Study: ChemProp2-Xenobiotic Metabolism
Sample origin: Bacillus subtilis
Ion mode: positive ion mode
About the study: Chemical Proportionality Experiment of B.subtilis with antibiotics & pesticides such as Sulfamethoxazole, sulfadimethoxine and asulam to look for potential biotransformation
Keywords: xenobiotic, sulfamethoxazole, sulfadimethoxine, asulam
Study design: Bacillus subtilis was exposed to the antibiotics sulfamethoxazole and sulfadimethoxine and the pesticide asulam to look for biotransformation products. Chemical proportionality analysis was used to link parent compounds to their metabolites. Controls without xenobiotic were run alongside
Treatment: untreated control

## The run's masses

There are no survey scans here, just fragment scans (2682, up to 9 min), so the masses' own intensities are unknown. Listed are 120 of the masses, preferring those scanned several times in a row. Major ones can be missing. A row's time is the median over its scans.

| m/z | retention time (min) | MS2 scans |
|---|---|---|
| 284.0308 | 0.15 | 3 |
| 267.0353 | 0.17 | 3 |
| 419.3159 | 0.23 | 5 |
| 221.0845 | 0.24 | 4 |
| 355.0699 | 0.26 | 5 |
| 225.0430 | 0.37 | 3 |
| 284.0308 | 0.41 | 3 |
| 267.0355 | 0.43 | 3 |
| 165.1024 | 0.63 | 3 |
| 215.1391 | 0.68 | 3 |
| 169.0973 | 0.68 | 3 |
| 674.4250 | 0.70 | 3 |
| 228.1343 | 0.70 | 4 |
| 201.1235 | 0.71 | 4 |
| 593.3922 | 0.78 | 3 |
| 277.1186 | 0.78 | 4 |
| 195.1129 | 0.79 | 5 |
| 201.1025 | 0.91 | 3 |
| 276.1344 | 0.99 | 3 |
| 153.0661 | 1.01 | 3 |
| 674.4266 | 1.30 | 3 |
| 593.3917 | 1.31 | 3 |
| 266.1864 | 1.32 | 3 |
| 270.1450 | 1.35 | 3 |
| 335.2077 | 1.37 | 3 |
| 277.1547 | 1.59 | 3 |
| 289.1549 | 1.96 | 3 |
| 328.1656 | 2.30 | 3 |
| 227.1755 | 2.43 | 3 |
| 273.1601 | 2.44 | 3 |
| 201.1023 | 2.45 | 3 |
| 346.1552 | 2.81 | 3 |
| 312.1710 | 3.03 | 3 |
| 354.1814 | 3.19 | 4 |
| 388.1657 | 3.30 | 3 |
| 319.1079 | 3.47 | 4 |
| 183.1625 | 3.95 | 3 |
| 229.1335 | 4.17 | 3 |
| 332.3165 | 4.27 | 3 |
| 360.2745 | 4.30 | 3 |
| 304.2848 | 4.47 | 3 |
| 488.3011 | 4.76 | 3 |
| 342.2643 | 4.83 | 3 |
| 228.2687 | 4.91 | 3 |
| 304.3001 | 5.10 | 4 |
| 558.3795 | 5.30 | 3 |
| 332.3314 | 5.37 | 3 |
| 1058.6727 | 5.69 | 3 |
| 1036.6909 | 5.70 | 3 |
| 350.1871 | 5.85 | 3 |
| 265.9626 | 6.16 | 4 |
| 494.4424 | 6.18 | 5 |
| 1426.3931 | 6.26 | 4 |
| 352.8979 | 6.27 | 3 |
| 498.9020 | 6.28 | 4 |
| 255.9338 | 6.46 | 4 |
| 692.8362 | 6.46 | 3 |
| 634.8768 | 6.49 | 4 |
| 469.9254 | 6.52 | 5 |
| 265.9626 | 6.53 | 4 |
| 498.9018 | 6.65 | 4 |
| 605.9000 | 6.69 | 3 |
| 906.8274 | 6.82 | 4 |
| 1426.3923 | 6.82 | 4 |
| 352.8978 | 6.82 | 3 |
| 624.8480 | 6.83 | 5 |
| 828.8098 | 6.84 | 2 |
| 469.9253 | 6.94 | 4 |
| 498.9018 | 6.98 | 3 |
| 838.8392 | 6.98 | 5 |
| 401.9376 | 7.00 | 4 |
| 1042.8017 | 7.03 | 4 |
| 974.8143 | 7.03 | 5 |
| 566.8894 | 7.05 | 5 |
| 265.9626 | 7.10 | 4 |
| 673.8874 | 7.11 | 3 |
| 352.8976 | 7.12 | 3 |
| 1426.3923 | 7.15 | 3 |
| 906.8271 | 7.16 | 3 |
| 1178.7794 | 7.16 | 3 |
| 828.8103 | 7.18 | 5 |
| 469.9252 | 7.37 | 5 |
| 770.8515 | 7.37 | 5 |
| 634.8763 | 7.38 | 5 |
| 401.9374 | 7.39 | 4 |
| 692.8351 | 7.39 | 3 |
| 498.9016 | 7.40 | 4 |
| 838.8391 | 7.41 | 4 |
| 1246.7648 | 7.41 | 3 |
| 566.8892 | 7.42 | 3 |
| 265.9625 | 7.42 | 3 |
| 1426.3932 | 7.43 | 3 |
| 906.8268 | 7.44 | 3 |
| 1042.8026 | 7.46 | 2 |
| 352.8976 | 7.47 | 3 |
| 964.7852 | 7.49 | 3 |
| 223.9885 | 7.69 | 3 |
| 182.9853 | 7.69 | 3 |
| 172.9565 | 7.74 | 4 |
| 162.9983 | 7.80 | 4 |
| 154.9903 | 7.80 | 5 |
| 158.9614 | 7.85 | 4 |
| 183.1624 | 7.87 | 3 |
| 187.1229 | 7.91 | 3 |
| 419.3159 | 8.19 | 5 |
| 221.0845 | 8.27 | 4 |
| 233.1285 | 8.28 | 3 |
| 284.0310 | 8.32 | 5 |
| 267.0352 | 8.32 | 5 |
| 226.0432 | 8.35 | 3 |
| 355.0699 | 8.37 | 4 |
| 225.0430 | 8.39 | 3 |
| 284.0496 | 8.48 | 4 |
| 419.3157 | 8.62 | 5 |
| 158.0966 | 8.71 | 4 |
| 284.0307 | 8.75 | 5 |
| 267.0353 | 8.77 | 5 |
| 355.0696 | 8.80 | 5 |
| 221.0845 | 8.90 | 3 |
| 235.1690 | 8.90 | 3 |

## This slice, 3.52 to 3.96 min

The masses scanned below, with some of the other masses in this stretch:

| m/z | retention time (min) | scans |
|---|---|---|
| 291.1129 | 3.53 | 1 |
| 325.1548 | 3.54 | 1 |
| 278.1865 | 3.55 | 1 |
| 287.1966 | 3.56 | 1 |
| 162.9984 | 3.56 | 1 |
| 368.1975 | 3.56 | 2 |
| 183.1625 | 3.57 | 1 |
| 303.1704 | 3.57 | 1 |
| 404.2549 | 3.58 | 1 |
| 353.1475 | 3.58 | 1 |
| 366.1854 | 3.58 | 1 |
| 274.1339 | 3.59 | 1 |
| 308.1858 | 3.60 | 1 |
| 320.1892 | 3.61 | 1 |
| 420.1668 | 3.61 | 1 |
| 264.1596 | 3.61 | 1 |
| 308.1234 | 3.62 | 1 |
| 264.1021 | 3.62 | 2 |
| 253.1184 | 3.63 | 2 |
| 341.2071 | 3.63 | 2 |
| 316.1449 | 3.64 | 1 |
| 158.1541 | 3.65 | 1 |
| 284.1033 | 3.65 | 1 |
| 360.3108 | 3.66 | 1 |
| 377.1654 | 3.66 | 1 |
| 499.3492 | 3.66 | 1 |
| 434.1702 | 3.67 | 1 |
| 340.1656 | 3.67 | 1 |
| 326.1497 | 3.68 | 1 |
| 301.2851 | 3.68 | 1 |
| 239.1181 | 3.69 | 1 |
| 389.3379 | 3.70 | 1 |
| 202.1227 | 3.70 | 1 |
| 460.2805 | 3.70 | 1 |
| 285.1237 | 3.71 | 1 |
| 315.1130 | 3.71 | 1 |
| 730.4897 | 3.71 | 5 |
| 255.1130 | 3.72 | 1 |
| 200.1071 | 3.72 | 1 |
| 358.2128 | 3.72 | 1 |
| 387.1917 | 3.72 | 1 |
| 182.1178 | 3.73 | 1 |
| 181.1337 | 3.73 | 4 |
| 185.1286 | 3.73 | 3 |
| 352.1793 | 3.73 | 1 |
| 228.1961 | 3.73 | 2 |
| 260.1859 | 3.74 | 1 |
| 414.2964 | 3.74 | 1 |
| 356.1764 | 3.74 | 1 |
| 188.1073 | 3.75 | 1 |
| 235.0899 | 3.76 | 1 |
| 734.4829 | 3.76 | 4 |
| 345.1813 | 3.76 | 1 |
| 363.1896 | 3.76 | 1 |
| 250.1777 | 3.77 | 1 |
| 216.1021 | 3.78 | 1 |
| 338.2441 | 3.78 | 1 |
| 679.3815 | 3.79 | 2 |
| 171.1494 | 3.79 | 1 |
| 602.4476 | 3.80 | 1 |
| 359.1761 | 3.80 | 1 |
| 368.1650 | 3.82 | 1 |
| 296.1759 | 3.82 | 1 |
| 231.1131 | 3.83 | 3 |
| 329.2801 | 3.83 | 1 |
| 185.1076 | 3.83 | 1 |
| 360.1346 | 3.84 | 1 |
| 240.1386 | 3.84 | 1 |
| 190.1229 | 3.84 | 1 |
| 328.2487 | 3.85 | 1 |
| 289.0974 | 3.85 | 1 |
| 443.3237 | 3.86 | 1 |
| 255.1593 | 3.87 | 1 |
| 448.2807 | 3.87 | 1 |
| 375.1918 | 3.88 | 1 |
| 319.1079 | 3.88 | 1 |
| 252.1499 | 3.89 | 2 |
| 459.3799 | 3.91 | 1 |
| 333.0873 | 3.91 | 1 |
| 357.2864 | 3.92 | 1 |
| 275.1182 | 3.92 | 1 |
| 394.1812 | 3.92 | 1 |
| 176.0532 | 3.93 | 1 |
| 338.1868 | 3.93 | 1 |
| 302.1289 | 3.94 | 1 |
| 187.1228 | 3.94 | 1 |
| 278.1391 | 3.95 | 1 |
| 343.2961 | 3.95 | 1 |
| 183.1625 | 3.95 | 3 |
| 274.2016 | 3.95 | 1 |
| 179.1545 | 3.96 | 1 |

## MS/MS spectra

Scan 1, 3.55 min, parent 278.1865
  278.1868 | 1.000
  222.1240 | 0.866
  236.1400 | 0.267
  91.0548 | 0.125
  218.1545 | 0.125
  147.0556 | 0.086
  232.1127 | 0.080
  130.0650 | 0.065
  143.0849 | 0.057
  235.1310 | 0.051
Tentative composition C15H24N3O2+.
Assigned peaks: 278.1868: precursor | 236.1400: C12H18N3O2+ (C3H6 lost) | 222.1240: C11H16N3O2+ (C4H8 lost) | 218.1545: C14H20NO+ (CH4N2O lost) | 147.0556: C8H7N2O+ | 143.0849: C11H11+ | 130.0650: C9H8N+ | 91.0548: C7H7+

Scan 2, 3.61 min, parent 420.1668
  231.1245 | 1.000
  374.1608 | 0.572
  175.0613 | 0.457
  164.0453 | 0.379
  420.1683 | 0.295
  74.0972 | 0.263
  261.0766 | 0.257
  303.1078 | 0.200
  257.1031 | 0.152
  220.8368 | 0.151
C22H22N5O4+; most likely C22H21N5O4 as [M+H]+. No structure assigned. Class: Carboxylic acids and derivatives.
Assigned peaks: 420.1683: precursor | 257.1031: C13H13N4O2+ | 231.1245: C12H15N4O+ | 175.0613: C8H7N4O+ | 164.0453: C7H6N3O2+ | 74.0972: C4H12N+

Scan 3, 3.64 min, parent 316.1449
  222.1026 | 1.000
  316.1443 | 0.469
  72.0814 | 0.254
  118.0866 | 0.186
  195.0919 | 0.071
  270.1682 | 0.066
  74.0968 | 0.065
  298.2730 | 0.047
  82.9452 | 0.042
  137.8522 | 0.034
Formula candidates: C20H18N3O+, score 0.39. Fragments with one fitting formula: 74.0968 C4H12N+.

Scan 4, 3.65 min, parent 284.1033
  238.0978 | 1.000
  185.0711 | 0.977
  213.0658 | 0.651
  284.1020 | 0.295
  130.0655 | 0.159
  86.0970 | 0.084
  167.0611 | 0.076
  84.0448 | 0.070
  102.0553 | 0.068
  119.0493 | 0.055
C15H14N3O3+; most likely C15H13N3O3 as [M+H]+. No structure assigned.
Ranked candidates for C15H13N3O3 [M+H]+: 2-(9H-pyrido[3,4-b]indole-3-carbonylamino)propanoic acid, CC(NC(=O)c1cc2c(cn1)[nH]c1ccccc12)C(=O)O 0.29 | CC(NC(=O)c1nccc2c1[nH]c1ccccc12)C(=O)O (in silico) 0.15 | something else 0.56
Assigned peaks: 284.1020: precursor | 238.0978: C14H12N3O+ (CH2O2 lost) | 213.0658: C12H9N2O2+ (C3H5NO lost) | 185.0711: C11H9N2O+ (C4H5NO2 lost) | 167.0611: C11H7N2+ | 130.0655: C9H8N+ | 119.0493: C8H7O+ | 102.0553: C4H8NO2+ | 84.0448: C4H6NO+

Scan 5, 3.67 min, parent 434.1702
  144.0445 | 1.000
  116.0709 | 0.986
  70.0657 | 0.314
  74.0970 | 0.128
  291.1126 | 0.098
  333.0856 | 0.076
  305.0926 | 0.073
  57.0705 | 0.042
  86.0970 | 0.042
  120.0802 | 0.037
Fragments with one fitting formula: 116.0709 C5H10NO2+, 74.0970 C4H12N+, 70.0657 C4H8N+. Possible markers: 70.0657 (proline immonium).

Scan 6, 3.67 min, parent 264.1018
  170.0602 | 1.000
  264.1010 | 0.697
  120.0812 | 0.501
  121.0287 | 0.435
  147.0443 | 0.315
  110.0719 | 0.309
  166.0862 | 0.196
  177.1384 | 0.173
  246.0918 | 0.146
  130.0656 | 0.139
C17H14NO2+; most likely C17H13NO2 as [M+H]+. No structure assigned.
Ranked candidates for C17H13NO2 [M+H]+: 1-(4-hydroxyphenyl)-3-(1H-indol-3-yl)prop-2-en-1-one, O=C(C=Cc1c[nH]c2ccccc12)c1ccc(O)cc1 0.10 | 1-(4-hydroxyphenyl)-3-(1H-indol-5-yl)prop-2-en-1-one, O=C(C=Cc1ccc2[nH]ccc2c1)c1ccc(O)cc1 0.05 | 1-(2-hydroxyphenyl)-3-(1H-indol-3-yl)prop-2-en-1-one, O=C(C=Cc1c[nH]c2ccccc12)c1ccccc1O 0.05 | 1-(furan-2-yl)-5-(1H-indol-3-yl)penta-1,4-dien-3-one, O=C(C=Cc1ccco1)C=Cc1c[nH]c2ccccc12 0.03 | something else 0.77
Assigned peaks: 264.1010: precursor | 246.0918: C17H12NO+ (H2O lost) | 170.0602: C11H8NO+ (C6H6O lost) | 147.0443: C9H7O2+ | 130.0656: C9H8N+ | 121.0287: C7H5O2+

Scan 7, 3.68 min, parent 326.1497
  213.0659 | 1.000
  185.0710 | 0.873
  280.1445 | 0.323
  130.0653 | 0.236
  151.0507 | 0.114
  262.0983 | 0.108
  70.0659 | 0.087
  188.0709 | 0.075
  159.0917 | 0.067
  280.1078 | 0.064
C18H20N3O3+; most likely C18H19N3O3 as [M+H]+. No structure assigned.
Assigned peaks: 280.1445: C17H18N3O+ (CH2O2 lost) | 280.1078: C16H14N3O2+ (C2H6O lost) | 262.0983: C16H12N3O+ | 213.0659: C12H9N2O2+ | 188.0709: C11H10NO2+ | 185.0710: C11H9N2O+ | 159.0917: C10H11N2+ | 151.0507: C7H7N2O2+ | 130.0653: C9H8N+ | 70.0659: C4H8N+

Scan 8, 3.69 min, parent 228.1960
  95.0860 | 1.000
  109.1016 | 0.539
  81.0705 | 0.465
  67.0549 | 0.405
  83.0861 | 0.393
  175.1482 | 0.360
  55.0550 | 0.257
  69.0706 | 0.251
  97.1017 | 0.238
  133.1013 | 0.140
Ion formula C13H26NO2+; adduct and structure open.
Assigned peaks: 175.1482: C13H19+ (2 H2O + NH3 lost) | 133.1013: C10H13+ | 109.1016: C8H13+ | 97.1017: C7H13+ | 95.0860: C7H11+ | 83.0861: C6H11+ | 81.0705: C6H9+ | 69.0706: C5H9+ | 67.0549: C5H7+ | 55.0550: C4H7+

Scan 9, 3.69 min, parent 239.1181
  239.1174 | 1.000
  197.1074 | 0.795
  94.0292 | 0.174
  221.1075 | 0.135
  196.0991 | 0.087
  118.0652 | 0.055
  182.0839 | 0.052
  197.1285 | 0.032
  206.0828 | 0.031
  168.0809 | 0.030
Ion formula C15H15N2O+; adduct and structure open.
Assigned peaks: 239.1174: precursor | 221.1075: C15H13N2+ (H2O lost) | 197.1074: C13H13N2+ (C2H2O lost) | 196.0991: C13H12N2+• | 118.0652: C8H8N+ | 94.0292: C5H4NO+

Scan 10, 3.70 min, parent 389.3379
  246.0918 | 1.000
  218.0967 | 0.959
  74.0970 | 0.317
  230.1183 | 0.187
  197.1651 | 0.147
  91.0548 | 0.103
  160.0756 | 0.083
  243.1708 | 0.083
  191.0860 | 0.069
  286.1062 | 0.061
Fragments with one fitting formula: 160.0756 C10H10NO+, 91.0548 C7H7+, 74.0970 C4H12N+.

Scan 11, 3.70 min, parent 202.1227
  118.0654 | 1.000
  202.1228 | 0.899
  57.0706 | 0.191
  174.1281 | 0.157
C13H16NO+; most likely C13H15NO as [M+H]+. No structure assigned.
Ranked candidates for C13H15NO [M+H]+: 1-(1H-indol-3-yl)-2-methylbutan-1-one, CCC(C)C(=O)c1c[nH]c2ccccc12 0.10 | something else 0.90
Assigned peaks: 202.1228: precursor | 174.1281: C12H16N+ (CO lost) | 118.0654: C8H8N+ (C5H8O lost) | 57.0706: C4H9+

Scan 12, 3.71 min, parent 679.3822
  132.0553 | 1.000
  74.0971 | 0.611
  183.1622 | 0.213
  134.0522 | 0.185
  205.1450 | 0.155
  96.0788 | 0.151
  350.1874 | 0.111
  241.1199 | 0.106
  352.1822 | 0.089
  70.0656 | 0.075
Fragments with one fitting formula: 74.0971 C4H12N+, 70.0656 C4H8N+.

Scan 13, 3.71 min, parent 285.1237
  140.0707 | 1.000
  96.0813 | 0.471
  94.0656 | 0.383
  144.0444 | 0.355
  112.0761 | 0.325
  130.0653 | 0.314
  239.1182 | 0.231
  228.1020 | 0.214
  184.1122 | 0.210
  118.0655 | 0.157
C16H17N2O3+; most likely C16H16N2O3 as [M+H]+. No structure assigned.
Assigned peaks: 239.1182: C15H15N2O+ (CH2O2 lost) | 228.1020: C14H14NO2+ (C2H3NO lost) | 184.1122: C13H14N+ | 144.0444: C9H6NO+ | 140.0707: C7H10NO2+ | 130.0653: C9H8N+ | 118.0655: C8H8N+ | 112.0761: C6H10NO+ | 96.0813: C6H10N+ | 94.0656: C6H8N+

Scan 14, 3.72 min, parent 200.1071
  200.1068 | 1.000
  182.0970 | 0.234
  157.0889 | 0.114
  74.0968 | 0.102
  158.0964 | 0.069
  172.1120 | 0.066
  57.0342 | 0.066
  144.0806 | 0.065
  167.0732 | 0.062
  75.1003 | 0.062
C13H14NO+; most likely C13H13NO as [M+H]+. No structure assigned.
Ranked candidates for C13H13NO [M+H]+: 1-(1H-indol-3-yl)pent-1-en-3-one, CCC(=O)C=Cc1c[nH]c2ccccc12 0.38 | 4-(1H-indol-3-yl)-3-methylbut-3-en-2-one, CC(=O)C(C)=Cc1c[nH]c2ccccc12 0.04 | 2-(1H-indol-3-ylmethylidene)butanal, CCC(C=O)=Cc1c[nH]c2ccccc12 0.03 | something else 0.55
Assigned peaks: 200.1068: precursor | 182.0970: C13H12N+ (H2O lost) | 172.1120: C12H14N+ (CO lost) | 167.0732: C12H9N+• | 158.0964: C11H12N+ (C2H2O lost) | 157.0889: C11H11N+• | 144.0806: C10H10N+ (C3H4O lost) | 57.0342: C3H5O+

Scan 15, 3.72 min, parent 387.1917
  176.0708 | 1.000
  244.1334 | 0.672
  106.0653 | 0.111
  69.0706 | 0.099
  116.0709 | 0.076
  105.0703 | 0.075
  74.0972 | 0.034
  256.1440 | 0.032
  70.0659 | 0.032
Tentative composition C21H27N2O5+.
Assigned peaks: 244.1334: C15H18NO2+ | 176.0708: C10H10NO2+ | 116.0709: C5H10NO2+ | 106.0653: C7H8N+ | 105.0703: C8H9+ | 69.0706: C5H9+

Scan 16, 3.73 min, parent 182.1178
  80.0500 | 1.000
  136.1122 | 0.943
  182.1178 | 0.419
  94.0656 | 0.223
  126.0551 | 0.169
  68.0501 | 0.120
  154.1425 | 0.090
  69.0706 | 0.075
C10H16NO2+; most likely C10H15NO2 as [M+H]+. No structure assigned. Class: Carboxylic acids and derivatives.
Ranked candidates for C10H15NO2 [M+H]+: 4-methyl-2-(1h-pyrrol-1-yl)pentanoic acid, CC(C)CC(C(=O)O)n1cccc1 0.24 | 3-methyl-2-pyrrol-1-ylpentanoic acid, CCC(C)C(C(=O)O)n1cccc1 0.06 | something else 0.70
Assigned peaks: 182.1178: precursor | 136.1122: C9H14N+ (CH2O2 lost) | 126.0551: C6H8NO2+ (C4H8 lost) | 94.0656: C6H8N+ (C4H8O2 lost) | 80.0500: C5H6N+ | 69.0706: C5H9+ | 68.0501: C4H6N+

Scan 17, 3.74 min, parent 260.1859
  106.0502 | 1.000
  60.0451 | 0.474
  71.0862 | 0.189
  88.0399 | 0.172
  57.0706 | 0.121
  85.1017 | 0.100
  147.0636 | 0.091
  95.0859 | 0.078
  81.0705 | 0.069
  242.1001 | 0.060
[M+H]+ of Ser-C10:0 (C13H25NO4); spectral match. CCCCCCCCCC(=O)NC(CO)C(=O)O.
Assigned peaks: 106.0502: C3H8NO3+ | 95.0859: C7H11+ | 88.0399: C3H6NO2+ | 85.1017: C6H13+ (*CCCCCC) | 81.0705: C6H9+ | 71.0862: C5H11+ (*CCCCC) | 60.0451: C2H6NO+ | 57.0706: C4H9+ (*CCCC)

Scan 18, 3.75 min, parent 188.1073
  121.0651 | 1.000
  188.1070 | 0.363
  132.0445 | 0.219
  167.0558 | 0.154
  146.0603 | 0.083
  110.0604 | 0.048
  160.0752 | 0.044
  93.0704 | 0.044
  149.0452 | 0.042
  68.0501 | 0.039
Ion formula C12H14NO+; adduct and structure open.
Assigned peaks: 188.1070: precursor | 160.0752: C10H10NO+ (C2H4 lost) | 146.0603: C9H8NO+ (C3H6 lost) | 132.0445: C8H6NO+ (C4H8 lost) | 121.0651: C8H9O+ (C4H5N lost) | 110.0604: C6H8NO+ (C6H6 lost) | 93.0704: C7H9+ (C5H5NO lost)

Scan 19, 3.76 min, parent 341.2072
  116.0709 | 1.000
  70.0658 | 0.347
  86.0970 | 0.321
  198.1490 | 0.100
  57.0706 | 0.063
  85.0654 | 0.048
C17H29N2O5+; most likely C17H28N2O5 as [M+H]+. No structure assigned.
Ranked candidates for C17H28N2O5 [M+H]+: CCC(C)C(=O)C(=O)NC(C(=O)N1CCCC1C(=O)O)C(C)CC (in silico) 0.08 | CCC(C)C(NC(=O)C(=O)CC(C)C)C(=O)N1CCCC1C(=O)O (in silico) 0.03 | something else 0.89
Assigned peaks: 198.1490: C11H20NO2+ | 116.0709: C5H10NO2+ | 86.0970: C5H12N+ | 85.0654: C5H9O+ | 70.0658: C4H8N+ | 57.0706: C4H9+

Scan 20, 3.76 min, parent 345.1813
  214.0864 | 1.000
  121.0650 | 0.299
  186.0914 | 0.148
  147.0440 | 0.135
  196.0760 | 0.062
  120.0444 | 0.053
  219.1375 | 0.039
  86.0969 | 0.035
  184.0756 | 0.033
C19H25N2O4+; most likely C19H24N2O4 as [M+H]+. No structure assigned. Class: Carboxylic acids and derivatives.
Assigned peaks: 214.0864: C13H12NO2+ | 196.0760: C13H10NO+ | 186.0914: C12H12NO+ | 147.0440: C9H7O2+ | 121.0650: C8H9O+ | 120.0444: C7H6NO+

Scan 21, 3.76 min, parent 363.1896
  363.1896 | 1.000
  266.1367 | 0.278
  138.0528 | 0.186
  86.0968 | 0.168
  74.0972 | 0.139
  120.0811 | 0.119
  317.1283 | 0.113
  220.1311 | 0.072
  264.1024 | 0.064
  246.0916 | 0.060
C17H28N2NaO5+; most likely C17H28N2O5 as [M+Na]+. No structure assigned. Class: Carboxylic acids and derivatives.
Assigned peaks: 363.1896: precursor | 266.1367: C12H21NNaO4+ (C5H7NO lost) | 220.1311: C11H19NNaO2+ | 138.0528: C5H9NNaO2+ | 120.0811: C8H10N+ | 86.0968: C5H12N+ | 74.0972: C4H12N+

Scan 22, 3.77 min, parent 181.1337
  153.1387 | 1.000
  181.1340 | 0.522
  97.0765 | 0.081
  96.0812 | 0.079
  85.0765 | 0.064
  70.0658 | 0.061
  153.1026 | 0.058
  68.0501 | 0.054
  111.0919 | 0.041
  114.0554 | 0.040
Ion formula C10H17N2O+; adduct and structure open.
Assigned peaks: 181.1340: precursor | 153.1387: C9H17N2+ (CO lost) | 153.1026: C8H13N2O+ (C2H4 lost) | 111.0919: C6H11N2+ (C4H6O lost) | 97.0765: C5H9N2+ (C5H8O lost) | 96.0812: C6H10N+ (C4H7NO lost) | 85.0765: C4H9N2+ (C6H8O lost) | 70.0658: C4H8N+ | 68.0501: C4H6N+

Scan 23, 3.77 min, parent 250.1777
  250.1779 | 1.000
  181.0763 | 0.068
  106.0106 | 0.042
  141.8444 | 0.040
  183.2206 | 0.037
Ion formula C13H25NNaO2+; adduct and structure open. This ion alone may not settle the call.

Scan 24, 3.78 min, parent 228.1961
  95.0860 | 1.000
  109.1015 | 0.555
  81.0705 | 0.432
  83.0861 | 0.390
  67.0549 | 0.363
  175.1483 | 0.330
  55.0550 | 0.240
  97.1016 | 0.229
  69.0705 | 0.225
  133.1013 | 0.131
Ion formula C13H26NO2+; adduct and structure open.
Assigned peaks: 175.1483: C13H19+ (2 H2O + NH3 lost) | 133.1013: C10H13+ | 109.1015: C8H13+ | 97.1016: C7H13+ | 95.0860: C7H11+ | 83.0861: C6H11+ | 81.0705: C6H9+ | 69.0705: C5H9+ | 67.0549: C5H7+ | 55.0550: C4H7+

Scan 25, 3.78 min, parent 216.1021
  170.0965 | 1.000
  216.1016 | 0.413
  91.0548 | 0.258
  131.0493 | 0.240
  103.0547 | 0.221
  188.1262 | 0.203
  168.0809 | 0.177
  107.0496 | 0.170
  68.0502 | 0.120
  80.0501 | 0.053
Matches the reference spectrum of 3-phenyl-2-pyrrolylpropanoic acid. Formula C13H13NO2, ion [M+H]+, structure O=C(O)C(Cc1ccccc1)n1cccc1.
Assigned peaks: 216.1016: precursor | 170.0965: C12H12N+ (CH2O2 lost) | 168.0809: C12H10N+ (CH4O2 lost) | 131.0493: C9H7O+ (C4H7NO lost) | 107.0496: C7H7O+ | 103.0547: C8H7+ | 91.0548: C7H7+ benzyl/tropylium | 80.0501: C5H6N+ | 68.0502: C4H6N+ (*n1cccc1)

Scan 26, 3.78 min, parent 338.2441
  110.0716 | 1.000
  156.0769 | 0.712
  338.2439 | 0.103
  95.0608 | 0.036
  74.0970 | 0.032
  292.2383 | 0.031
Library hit: C(CCC)CCCCCCCC(=O)NC(Cc1c[nH]cn1)C(=O)O; C18H31N3O3; [M+H]+. The spectrum does not separate it from His-C12:0.
Assigned peaks: 338.2439: precursor | 292.2383: C17H30N3O+ (CH2O2 lost) | 156.0769: C6H10N3O2+ | 110.0716: C5H8N3+ | 95.0608: C5H7N2+

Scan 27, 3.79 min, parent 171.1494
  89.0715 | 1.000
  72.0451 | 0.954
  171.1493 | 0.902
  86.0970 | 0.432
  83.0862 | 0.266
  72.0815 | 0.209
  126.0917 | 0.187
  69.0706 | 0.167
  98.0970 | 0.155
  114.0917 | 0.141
C9H19N2O+; most likely C9H18N2O as [M+H]+. No structure assigned.
Ranked candidates for C9H18N2O [M+H]+: 3-Cyclohexyl-1,1-dimethylurea, CN(C)C(=O)NC1CCCCC1 0.23 | something else 0.77
Assigned peaks: 171.1493: precursor | 126.0917: C7H12NO+ (C2H7N lost) | 114.0917: C6H12NO+ (C3H7N lost) | 98.0970: C6H12N+ (C3H7NO lost) | 89.0715: C3H9N2O+ (C6H10 lost) | 86.0970: C5H12N+ (C4H7NO lost) | 83.0862: C6H11+ (C3H8N2O lost) | 72.0815: C4H10N+ (C5H9NO lost) | 72.0451: C3H6NO+ (C6H13N lost) | 69.0706: C5H9+

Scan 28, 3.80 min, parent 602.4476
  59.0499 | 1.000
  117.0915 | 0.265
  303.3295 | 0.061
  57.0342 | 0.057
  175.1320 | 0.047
C29H64NO11+; most likely C29H60O11 as [M+NH4]+. No structure assigned.
Ranked candidates for C29H60O11 [M+NH4]+: CC(O)COC(C)COC(C)COC(C)COC(C)COC(C)COC(C)COC(C)COC(C)COCCO (in silico) 0.13 | CC(CO)OCC(C)OCC(C)OCC(C)OCC(C)OCC(C)OCC(C)OCC(C)OCC(C)OCCO (in silico) 0.09 | CCOCC(O)COC(C)COC(C)COC(C)COC(C)COC(C)COC(C)COC(C)COC(C)CO 0.04 | something else 0.74
Assigned peaks: 117.0915: C6H13O2+ | 59.0499: C3H7O+ | 57.0342: C3H5O+

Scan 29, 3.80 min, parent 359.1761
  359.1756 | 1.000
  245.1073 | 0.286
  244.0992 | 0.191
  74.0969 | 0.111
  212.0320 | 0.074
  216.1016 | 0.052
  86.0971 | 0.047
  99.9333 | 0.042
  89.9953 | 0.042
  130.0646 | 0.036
Fragments with one fitting formula: 86.0971 C5H12N+, 74.0969 C4H12N+. Possible markers: 86.0971 (leucine or isoleucine immonium).

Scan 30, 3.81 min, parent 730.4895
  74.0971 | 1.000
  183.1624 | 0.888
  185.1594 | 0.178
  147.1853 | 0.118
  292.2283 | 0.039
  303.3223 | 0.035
Formula candidates: C42H68NO9+, score 0.52. The first would be C42H67NO9 as [M+H]+. Fragments with one fitting formula: 74.0971 C4H12N+.

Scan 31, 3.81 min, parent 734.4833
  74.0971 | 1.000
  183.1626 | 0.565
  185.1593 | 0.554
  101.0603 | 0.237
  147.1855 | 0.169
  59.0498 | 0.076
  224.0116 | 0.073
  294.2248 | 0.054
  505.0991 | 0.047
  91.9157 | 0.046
Fragments with one fitting formula: 101.0603 C5H9O2+, 74.0971 C4H12N+.

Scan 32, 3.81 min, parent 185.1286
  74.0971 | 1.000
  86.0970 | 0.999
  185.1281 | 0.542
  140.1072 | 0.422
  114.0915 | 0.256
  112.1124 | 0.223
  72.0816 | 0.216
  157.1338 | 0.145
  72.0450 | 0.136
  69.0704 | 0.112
Ion formula C9H17N2O2+; adduct and structure open.
Ranked candidates for C9H16N2O2 [M+H]+: 3-methyl-6-(2-methylpropyl)piperazine-2,5-dione, CC(C)CC1NC(=O)C(C)NC1=O 0.16 | 3-[(2S)-Butan-2-yl]-6-methylpiperazine-2,5-dione, CCC(C)C1NC(=O)C(C)NC1=O 0.08 | something else 0.76
Assigned peaks: 185.1281: precursor | 157.1338: C8H17N2O+ (CO lost) | 140.1072: C8H14NO+ (CH3NO lost) | 114.0915: C6H12NO+ (C3H5NO lost) | 112.1124: C7H14N+ (C2H3NO2 lost) | 86.0970: C5H12N+ (C4H5NO2 lost) | 74.0971: C4H12N+ | 72.0816: C4H10N+ | 72.0450: C3H6NO+ | 69.0704: C5H9+

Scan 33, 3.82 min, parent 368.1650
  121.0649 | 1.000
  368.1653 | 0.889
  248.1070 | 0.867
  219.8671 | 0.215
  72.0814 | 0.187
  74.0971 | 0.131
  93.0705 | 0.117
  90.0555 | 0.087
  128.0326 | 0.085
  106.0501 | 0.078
Formula candidates: C25H22NO2+, score 0.79. Under C25H22NO2+: fragment formulas: 248.1070 C17H14NO+, 121.0649 C8H9O+, 93.0705 C7H9+, 90.0555 C3H8NO2+, 72.0814 C4H10N+.

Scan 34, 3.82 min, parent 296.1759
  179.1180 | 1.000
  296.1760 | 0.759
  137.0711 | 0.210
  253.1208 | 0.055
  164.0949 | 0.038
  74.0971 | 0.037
C18H22N3O+; most likely C18H21N3O as [M+H]+. No structure assigned.
Ranked candidates for C18H21N3O [M+H]+: COc1nc(CC(C)C)cnc1Cc1c[nH]c2ccccc12 0.20 | Cc1nc(CC(C)C)c(=O)[nH]c1Cc1c[nH]c2ccccc12 (in silico) 0.07 | CC(C)C(C)c1ncc(Cc2c[nH]c3ccccc23)[nH]c1=O (in silico) 0.05 | something else 0.68
Assigned peaks: 296.1760: precursor | 179.1180: C10H15N2O+ | 137.0711: C7H9N2O+

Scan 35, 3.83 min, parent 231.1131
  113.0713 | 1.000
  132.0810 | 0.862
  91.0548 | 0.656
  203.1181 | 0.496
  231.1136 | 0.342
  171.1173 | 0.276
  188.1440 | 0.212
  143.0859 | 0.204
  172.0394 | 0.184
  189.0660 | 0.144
Ion formula C13H15N2O2+; adduct and structure open.
Assigned peaks: 231.1136: precursor | 203.1181: C12H15N2O+ (CO lost) | 189.0660: C10H9N2O2+ (C3H6 lost) | 172.0394: C10H6NO2+ (C3H9N lost) | 143.0859: C11H11+ (C2H4N2O2 lost) | 132.0810: C9H10N+ (C4H5NO2 lost) | 113.0713: C5H9N2O+ | 91.0548: C7H7+

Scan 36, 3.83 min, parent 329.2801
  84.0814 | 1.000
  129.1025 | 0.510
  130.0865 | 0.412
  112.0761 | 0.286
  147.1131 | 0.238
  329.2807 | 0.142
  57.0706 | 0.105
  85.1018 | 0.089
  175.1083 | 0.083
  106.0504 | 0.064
C18H37N2O3+; most likely C18H36N2O3 as [M+H]+. No structure assigned. Class: Carboxylic acids and derivatives.
Ranked candidates for C18H36N2O3 [M+H]+: Lys-C12:0, CCCCCCCCCCCC(=O)NC(CCCCN)C(=O)O 0.28 | Lauroyl Lysine, CCCCCCCCCCCC(=O)NCCCCC(N)C(=O)O 0.05 | something else 0.67
Assigned peaks: 329.2807: precursor | 175.1083: C7H15N2O3+ | 147.1131: C6H15N2O2+ | 130.0865: C6H12NO2+ | 129.1025: C6H13N2O+ | 112.0761: C6H10NO+ | 106.0504: C3H8NO3+ | 85.1018: C6H13+ | 84.0814: C5H10N+ | 57.0706: C4H9+

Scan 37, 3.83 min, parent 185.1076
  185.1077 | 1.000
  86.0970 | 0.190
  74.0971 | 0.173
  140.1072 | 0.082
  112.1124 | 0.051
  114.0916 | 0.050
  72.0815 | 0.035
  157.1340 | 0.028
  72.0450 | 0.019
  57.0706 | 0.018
Tentative composition C12H13N2+.

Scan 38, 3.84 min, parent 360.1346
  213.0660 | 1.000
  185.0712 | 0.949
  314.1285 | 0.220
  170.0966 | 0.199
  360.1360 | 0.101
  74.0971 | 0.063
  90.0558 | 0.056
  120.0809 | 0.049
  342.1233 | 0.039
C21H18N3O3+; most likely C21H17N3O3 as [M+H]+. No structure assigned.
Ranked candidates for C21H17N3O3 [M+H]+: O=C(NC(Cc1ccccc1)C(=O)O)c1cc2c(cn1)[nH]c1ccccc12 0.48 | O=C(NC(Cc1ccccc1)C(=O)O)c1nccc2c1[nH]c1ccccc12 0.27 | something else 0.25
Assigned peaks: 360.1360: precursor | 213.0660: C12H9N2O2+ | 185.0712: C11H9N2O+ | 170.0966: C12H12N+ | 120.0809: C8H10N+ | 90.0558: C3H8NO2+

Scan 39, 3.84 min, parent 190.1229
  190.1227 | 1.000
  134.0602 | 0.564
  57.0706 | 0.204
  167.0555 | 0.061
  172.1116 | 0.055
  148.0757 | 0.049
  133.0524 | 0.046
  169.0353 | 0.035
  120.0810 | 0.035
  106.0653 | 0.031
C12H16NO+; most likely C12H15NO as [M+H]+. No structure assigned.
Assigned peaks: 190.1227: precursor | 172.1116: C12H14N+ (H2O lost) | 148.0757: C9H10NO+ (C3H6 lost) | 134.0602: C8H8NO+ (C4H8 lost) | 120.0810: C8H10N+ (C4H6O lost) | 106.0653: C7H8N+ (C5H8O lost) | 57.0706: C4H9+

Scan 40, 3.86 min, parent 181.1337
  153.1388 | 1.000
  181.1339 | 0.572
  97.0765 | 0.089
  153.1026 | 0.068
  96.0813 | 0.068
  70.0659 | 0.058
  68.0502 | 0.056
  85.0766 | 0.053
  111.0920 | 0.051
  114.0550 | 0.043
Ion formula C10H17N2O+; adduct and structure open.
Assigned peaks: 181.1339: precursor | 153.1388: C9H17N2+ (CO lost) | 153.1026: C8H13N2O+ (C2H4 lost) | 111.0920: C6H11N2+ (C4H6O lost) | 97.0765: C5H9N2+ (C5H8O lost) | 96.0813: C6H10N+ (C4H7NO lost) | 85.0766: C4H9N2+ (C6H8O lost) | 70.0659: C4H8N+ | 68.0502: C4H6N+

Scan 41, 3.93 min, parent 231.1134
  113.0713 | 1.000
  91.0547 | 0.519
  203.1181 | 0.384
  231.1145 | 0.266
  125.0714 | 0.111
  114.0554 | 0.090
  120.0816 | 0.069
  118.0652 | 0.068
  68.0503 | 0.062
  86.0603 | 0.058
C13H15N2O2+; most likely C13H14N2O2 as [M+H]+. No structure assigned.
Ranked candidates for C13H14N2O2 [M+H]+: 2-benzyl-4-(dimethylaminomethylidene)-1,3-oxazol-5-one, CN(C)C=C1N=C(Cc2ccccc2)OC1=O 0.11 | something else 0.89
Assigned peaks: 231.1145: precursor | 203.1181: C12H15N2O+ (CO lost) | 125.0714: C6H9N2O+ | 120.0816: C8H10N+ | 118.0652: C8H8N+ | 114.0554: C5H8NO2+ | 113.0713: C5H9N2O+ | 91.0547: C7H7+ | 86.0603: C4H8NO+ | 68.0503: C4H6N+

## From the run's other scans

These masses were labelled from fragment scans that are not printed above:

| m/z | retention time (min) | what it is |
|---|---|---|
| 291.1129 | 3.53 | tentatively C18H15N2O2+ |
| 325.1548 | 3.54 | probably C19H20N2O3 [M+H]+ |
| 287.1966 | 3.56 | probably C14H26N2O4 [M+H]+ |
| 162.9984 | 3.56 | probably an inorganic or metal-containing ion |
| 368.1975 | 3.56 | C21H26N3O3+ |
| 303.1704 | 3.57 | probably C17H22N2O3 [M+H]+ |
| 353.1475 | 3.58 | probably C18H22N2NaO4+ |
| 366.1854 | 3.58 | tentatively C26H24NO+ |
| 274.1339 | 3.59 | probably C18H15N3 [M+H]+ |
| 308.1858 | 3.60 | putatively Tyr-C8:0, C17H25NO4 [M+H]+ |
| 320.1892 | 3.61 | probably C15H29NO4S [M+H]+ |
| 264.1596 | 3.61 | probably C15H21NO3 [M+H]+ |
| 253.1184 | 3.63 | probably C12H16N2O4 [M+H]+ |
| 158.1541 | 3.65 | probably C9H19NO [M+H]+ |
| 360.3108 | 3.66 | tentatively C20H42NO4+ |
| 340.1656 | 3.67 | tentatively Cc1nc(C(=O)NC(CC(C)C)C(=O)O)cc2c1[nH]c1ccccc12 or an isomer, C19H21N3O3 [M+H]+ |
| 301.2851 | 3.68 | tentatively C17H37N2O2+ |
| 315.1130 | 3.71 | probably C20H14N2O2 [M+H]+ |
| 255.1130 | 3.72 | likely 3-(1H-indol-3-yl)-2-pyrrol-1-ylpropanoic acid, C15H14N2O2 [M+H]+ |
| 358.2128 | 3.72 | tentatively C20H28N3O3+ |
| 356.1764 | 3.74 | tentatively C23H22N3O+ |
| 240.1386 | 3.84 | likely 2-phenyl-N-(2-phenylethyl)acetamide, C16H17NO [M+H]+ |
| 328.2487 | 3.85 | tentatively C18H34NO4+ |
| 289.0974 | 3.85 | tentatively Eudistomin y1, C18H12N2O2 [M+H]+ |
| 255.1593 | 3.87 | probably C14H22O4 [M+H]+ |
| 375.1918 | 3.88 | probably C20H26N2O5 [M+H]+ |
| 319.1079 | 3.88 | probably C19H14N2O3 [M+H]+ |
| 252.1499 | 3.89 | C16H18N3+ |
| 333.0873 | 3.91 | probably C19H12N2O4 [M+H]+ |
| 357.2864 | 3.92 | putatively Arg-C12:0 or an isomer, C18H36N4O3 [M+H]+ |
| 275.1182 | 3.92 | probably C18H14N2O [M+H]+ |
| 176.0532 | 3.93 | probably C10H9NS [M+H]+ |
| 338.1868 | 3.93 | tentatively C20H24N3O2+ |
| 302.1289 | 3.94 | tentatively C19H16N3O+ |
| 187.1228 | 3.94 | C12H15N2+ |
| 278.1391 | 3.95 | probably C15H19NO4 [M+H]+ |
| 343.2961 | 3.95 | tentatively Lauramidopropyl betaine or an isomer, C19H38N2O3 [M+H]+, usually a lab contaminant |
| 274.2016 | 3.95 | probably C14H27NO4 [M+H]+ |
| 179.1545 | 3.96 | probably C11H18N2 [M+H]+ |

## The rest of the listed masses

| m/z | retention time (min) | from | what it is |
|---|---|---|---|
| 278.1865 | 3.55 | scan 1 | tentatively C15H24N3O2+ |
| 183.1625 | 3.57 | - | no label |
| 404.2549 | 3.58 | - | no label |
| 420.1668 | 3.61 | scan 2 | probably C22H21N5O4 [M+H]+ |
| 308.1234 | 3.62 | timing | probably [M+2Na-H]+ of the molecule that gives 264.1596 (C15H21NO3) |
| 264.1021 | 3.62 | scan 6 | probably C17H13NO2 [M+H]+ |
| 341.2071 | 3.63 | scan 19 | probably C17H28N2O5 [M+H]+ |
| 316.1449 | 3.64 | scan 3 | no label |
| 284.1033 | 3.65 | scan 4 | probably C15H13N3O3 [M+H]+ |
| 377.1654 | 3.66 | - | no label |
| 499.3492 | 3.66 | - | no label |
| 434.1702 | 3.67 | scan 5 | no label |
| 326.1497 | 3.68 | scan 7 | probably C18H19N3O3 [M+H]+ |
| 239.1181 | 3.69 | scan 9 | C15H15N2O+ |
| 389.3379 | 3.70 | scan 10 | no label |
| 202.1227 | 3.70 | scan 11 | probably C13H15NO [M+H]+ |
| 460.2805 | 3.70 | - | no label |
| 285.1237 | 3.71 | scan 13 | probably C16H16N2O3 [M+H]+ |
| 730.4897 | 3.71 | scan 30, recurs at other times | no label (perhaps background, or a peak's tail) |
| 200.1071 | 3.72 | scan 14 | probably C13H13NO [M+H]+ |
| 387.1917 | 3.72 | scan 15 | tentatively C21H27N2O5+ |
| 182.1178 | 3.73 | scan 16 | probably C10H15NO2 [M+H]+ |
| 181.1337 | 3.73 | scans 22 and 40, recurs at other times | C10H17N2O+ (perhaps background, or a peak's tail) |
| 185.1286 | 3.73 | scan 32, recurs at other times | C9H17N2O2+ (perhaps background, or a peak's tail) |
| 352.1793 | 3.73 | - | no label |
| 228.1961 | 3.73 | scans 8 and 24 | C13H26NO2+ |
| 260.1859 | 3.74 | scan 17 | putatively Ser-C10:0, C13H25NO4 [M+H]+ |
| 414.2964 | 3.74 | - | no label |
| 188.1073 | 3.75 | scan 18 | C12H14NO+ |
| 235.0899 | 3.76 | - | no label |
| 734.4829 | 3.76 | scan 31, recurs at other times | no label (perhaps background, or a peak's tail) |
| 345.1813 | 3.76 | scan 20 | probably C19H24N2O4 [M+H]+ |
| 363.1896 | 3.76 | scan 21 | probably C17H28N2O5 [M+Na]+ |
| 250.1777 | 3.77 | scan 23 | probably C13H25NNaO2+ |
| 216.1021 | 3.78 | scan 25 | putatively 3-phenyl-2-pyrrolylpropanoic acid, C13H13NO2 [M+H]+ |
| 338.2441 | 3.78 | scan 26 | putatively CCCCCCCCCCCC(=O)NC(Cc1c[nH]cn1)C(=O)O or an isomer, C18H31N3O3 [M+H]+ |
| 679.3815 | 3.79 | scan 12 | no label |
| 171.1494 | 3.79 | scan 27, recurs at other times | probably C9H18N2O [M+H]+ (perhaps background, or a peak's tail) |
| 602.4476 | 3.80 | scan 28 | probably C29H60O11 [M+NH4]+ |
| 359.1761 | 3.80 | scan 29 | no label |
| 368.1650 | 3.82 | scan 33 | no label |
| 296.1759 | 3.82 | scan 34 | probably C18H21N3O [M+H]+ |
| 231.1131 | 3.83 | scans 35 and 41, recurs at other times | probably C13H14N2O2 [M+H]+ (perhaps background, or a peak's tail) |
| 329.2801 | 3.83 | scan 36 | probably C18H36N2O3 [M+H]+ |
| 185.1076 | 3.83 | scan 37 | tentatively C12H13N2+ |
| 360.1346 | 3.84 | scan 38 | probably C21H17N3O3 [M+H]+ |
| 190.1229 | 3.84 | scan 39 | probably C12H15NO [M+H]+ |
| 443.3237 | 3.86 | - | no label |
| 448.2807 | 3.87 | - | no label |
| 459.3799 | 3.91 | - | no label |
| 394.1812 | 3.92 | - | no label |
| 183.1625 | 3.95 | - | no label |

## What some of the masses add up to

- At 3.61 min, 2 masses probably come from one molecule, C15H21NO3: 264.1596 [M+H]+ and 308.1234 [M+2Na-H]+.